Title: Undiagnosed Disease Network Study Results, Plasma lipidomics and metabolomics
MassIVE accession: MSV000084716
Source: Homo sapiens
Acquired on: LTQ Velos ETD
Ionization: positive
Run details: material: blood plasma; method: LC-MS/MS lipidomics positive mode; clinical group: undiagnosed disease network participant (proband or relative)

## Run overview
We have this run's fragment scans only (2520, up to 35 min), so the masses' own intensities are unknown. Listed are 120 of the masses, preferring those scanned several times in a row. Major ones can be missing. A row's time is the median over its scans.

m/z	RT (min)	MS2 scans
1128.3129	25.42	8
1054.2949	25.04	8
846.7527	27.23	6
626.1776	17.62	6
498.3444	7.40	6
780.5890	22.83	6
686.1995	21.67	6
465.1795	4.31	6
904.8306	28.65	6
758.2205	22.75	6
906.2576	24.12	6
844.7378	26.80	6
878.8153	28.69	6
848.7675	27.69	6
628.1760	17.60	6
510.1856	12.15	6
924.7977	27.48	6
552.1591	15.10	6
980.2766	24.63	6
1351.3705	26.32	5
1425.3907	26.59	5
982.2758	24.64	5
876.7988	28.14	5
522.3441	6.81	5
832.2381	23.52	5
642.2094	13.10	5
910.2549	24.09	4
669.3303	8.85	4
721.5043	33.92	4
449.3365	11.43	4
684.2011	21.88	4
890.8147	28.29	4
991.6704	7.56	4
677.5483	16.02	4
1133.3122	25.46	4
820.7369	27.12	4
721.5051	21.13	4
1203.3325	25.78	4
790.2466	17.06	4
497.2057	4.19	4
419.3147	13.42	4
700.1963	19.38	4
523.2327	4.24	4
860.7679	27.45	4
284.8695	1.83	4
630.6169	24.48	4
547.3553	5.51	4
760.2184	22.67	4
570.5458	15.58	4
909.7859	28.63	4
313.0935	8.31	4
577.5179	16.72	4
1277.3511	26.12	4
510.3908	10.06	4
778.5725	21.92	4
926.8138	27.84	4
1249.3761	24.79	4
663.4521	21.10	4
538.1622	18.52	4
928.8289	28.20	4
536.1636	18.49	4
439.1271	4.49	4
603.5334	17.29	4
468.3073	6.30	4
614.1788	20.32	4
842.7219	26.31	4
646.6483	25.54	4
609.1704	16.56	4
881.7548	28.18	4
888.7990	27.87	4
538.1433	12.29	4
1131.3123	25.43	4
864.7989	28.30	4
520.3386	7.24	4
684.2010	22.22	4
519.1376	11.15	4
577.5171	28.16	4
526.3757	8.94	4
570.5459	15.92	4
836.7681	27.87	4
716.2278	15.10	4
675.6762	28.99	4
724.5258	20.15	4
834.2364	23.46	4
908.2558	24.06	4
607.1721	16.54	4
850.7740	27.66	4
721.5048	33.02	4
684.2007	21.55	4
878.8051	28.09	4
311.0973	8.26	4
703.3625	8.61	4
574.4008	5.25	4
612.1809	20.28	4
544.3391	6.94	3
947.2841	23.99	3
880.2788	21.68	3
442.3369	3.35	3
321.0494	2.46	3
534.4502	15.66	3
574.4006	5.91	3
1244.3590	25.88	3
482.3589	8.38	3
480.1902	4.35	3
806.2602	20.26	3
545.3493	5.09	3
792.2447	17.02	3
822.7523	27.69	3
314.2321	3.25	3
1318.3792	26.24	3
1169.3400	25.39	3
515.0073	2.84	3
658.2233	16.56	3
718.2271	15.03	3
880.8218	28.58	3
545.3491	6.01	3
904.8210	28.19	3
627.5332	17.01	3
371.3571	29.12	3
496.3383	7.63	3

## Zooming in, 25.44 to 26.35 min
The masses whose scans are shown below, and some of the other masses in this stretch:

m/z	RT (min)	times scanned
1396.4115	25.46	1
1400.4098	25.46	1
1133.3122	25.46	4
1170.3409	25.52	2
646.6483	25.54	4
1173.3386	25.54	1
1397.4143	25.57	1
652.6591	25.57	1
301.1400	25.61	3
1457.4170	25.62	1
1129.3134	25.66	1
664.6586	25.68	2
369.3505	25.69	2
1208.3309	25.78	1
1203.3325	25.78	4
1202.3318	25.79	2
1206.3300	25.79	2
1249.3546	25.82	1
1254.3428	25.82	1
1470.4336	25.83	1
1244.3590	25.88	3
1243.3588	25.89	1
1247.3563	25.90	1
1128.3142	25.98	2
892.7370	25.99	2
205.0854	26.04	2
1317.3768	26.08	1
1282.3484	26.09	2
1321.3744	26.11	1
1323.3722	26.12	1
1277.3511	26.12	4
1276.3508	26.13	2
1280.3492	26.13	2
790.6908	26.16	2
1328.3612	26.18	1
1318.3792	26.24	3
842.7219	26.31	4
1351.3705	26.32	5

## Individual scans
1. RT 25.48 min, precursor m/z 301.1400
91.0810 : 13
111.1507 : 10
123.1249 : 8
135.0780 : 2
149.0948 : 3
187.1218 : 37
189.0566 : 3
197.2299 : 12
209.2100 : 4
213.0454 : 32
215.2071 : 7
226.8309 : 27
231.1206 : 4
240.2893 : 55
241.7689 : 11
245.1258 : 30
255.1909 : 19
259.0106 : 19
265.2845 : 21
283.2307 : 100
Tentative composition C16H22NaO4+. This scan alone may not settle the call.

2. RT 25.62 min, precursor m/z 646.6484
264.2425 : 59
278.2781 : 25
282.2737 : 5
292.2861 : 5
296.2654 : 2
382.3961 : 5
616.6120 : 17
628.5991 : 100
Tentative composition C43H84NO2+. This scan alone may not settle the call. Some main peaks are unassigned, so the spectrum may be mixed.

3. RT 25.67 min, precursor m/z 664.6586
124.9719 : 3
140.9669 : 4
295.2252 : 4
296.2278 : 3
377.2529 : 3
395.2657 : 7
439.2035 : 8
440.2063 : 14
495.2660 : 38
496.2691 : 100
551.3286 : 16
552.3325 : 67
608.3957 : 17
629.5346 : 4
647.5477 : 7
Tentative composition C43H86NO3+. Some main peaks are unassigned, so the spectrum may be mixed.

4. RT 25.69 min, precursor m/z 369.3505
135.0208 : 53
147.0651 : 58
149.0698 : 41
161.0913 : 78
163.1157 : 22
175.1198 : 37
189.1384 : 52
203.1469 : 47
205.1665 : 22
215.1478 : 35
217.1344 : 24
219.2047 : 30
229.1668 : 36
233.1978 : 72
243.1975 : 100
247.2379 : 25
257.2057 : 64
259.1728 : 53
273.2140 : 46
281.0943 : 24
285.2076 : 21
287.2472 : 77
Composition C27H45+; not identified further. This scan alone may not settle the call. Some main peaks are unassigned, so the spectrum may be mixed.

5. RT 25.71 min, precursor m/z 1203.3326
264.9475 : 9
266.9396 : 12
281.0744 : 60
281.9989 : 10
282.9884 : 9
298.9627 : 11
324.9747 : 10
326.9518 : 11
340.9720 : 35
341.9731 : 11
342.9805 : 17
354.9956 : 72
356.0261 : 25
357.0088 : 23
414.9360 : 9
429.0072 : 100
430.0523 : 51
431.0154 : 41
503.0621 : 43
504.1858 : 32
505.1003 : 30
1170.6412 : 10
Likely siloxane background ion. This scan alone may not settle the call.

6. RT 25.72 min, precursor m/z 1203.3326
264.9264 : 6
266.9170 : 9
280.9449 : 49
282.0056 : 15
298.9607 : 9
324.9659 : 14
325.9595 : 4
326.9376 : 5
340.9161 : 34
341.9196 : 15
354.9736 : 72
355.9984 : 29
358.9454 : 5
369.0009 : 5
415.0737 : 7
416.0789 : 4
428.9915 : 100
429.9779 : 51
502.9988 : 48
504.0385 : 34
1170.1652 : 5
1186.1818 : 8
Likely siloxane background ion. This scan alone may not settle the call.

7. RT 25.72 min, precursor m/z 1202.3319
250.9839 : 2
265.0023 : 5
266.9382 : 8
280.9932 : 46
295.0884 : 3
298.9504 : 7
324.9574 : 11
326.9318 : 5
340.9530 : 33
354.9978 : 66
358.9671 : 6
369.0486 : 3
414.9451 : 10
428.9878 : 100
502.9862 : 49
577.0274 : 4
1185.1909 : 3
Likely siloxane background ion. This scan alone may not settle the call.

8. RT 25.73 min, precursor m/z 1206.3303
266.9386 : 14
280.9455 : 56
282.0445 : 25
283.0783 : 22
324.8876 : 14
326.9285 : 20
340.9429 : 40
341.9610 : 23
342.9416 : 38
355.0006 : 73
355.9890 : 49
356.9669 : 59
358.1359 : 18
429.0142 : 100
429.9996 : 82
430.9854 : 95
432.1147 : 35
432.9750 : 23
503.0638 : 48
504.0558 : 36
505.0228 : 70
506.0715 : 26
Likely siloxane background ion. This scan alone may not settle the call.

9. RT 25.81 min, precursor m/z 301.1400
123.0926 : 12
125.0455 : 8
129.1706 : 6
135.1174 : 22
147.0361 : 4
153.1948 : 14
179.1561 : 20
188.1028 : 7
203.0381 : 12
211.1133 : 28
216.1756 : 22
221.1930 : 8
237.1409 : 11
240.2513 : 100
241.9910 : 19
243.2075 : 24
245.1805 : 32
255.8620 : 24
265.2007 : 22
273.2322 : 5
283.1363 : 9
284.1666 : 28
Tentative composition C16H22NaO4+. This scan alone may not settle the call.

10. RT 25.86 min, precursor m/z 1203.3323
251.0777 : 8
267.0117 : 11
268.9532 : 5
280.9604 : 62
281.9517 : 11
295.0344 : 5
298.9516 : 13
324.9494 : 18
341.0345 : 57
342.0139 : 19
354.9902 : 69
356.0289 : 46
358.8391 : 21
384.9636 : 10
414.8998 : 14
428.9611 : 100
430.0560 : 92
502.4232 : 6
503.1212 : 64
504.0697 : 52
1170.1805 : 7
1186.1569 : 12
Likely siloxane background ion. This scan alone may not settle the call.

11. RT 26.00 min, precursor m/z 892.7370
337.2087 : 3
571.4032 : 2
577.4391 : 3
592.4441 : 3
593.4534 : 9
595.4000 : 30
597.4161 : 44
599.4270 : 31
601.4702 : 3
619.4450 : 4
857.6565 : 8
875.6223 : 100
Tentative composition C57H98NO6+.

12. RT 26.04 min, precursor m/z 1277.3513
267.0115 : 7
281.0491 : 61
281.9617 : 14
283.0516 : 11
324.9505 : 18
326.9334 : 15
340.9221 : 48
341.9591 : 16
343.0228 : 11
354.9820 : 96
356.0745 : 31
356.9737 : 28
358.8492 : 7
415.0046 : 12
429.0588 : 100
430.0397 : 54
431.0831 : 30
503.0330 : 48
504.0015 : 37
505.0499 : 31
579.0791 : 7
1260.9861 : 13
Likely siloxane background ion. This scan alone may not settle the call.

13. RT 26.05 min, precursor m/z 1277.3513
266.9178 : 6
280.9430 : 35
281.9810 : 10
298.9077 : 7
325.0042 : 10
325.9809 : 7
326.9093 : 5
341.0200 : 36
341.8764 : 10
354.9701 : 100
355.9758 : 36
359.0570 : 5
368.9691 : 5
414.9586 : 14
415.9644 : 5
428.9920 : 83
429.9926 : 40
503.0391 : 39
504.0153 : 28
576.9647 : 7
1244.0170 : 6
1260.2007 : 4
Likely siloxane background ion. This scan alone may not settle the call.

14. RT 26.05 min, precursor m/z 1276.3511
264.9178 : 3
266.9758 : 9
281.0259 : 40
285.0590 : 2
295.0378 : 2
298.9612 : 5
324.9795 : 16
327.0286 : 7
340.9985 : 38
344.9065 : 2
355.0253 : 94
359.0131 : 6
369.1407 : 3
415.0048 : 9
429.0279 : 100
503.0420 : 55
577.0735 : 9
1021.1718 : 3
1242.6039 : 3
Likely siloxane background ion. This scan alone may not settle the call.

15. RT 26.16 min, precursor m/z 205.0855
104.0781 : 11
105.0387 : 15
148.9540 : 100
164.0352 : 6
Tentative composition C12H13O3+. Some main peaks are unassigned, so the spectrum may be mixed.

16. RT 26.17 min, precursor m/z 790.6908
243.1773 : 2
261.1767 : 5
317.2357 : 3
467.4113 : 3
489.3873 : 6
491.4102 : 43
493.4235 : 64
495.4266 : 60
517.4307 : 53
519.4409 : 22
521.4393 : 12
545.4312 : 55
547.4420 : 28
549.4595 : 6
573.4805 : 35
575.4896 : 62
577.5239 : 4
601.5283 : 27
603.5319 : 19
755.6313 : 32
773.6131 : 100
Composition C49H92NO6+; not identified further.

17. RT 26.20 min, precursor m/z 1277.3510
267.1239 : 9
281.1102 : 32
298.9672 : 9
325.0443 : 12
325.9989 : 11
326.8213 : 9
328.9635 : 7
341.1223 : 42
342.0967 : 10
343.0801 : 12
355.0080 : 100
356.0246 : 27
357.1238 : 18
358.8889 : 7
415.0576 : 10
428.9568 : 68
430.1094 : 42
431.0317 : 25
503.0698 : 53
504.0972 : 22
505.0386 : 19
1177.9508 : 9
Likely siloxane background ion. This scan alone may not settle the call.

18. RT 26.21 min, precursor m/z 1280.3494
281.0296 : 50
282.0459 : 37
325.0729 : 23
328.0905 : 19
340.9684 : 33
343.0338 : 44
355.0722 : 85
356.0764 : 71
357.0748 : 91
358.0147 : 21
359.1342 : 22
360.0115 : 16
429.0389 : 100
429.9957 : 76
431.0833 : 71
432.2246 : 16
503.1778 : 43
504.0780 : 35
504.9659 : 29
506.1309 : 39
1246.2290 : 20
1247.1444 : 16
Likely siloxane background ion. This scan alone may not settle the call.

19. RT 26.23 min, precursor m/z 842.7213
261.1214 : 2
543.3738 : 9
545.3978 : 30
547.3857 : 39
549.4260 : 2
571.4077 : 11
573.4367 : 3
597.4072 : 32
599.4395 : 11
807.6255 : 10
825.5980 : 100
Composition C53H96NO6+; not identified further. This scan alone may not settle the call. Some main peaks are unassigned, so the spectrum may be mixed.

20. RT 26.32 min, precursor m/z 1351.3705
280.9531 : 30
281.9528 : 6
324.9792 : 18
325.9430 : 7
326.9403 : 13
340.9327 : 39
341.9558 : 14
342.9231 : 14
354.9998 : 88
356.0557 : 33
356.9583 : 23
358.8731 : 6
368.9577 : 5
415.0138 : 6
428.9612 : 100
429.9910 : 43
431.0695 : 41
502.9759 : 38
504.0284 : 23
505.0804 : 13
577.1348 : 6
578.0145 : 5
Likely siloxane background ion. This scan alone may not settle the call.

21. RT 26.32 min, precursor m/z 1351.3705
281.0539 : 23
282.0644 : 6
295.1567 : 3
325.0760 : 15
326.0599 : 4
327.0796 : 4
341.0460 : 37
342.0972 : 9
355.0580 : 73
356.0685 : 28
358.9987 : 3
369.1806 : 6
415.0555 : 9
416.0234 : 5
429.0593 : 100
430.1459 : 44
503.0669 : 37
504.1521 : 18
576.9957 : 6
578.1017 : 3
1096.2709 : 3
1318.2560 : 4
Likely siloxane background ion. This scan alone may not settle the call.

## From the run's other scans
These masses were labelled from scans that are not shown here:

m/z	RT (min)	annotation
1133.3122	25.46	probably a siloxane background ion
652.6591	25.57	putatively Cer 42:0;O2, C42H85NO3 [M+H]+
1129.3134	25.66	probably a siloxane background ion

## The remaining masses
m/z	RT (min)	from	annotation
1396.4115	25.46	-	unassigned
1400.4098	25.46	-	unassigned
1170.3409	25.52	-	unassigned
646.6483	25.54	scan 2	tentatively C43H84NO2+ (the spectrum may be mixed)
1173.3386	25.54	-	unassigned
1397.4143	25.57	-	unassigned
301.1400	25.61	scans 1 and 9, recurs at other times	tentatively C16H22NaO4+ (perhaps background, or a peak's tail)
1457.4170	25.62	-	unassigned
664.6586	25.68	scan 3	tentatively C43H86NO3+ (the spectrum may be mixed)
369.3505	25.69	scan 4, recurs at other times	probably C27H45+ (the spectrum may be mixed) (perhaps background, or a peak's tail)
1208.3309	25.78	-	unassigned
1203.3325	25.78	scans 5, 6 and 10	probably a siloxane background ion
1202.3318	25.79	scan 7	probably a siloxane background ion
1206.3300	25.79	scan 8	probably a siloxane background ion
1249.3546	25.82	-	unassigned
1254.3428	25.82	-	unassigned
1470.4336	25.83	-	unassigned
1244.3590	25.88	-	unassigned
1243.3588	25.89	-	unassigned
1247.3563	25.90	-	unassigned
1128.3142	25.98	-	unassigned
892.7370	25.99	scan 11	tentatively C57H98NO6+
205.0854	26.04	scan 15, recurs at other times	tentatively C12H13O3+ (the spectrum may be mixed) (perhaps background, or a peak's tail)
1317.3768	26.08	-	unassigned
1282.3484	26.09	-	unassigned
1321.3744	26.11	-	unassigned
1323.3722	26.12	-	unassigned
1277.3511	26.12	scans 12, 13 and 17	probably a siloxane background ion
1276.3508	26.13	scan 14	probably a siloxane background ion
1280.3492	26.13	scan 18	probably a siloxane background ion
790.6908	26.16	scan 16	probably C49H92NO6+
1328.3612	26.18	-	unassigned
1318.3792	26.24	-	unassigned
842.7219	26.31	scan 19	probably C53H96NO6+ (the spectrum may be mixed)
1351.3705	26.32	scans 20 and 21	probably a siloxane background ion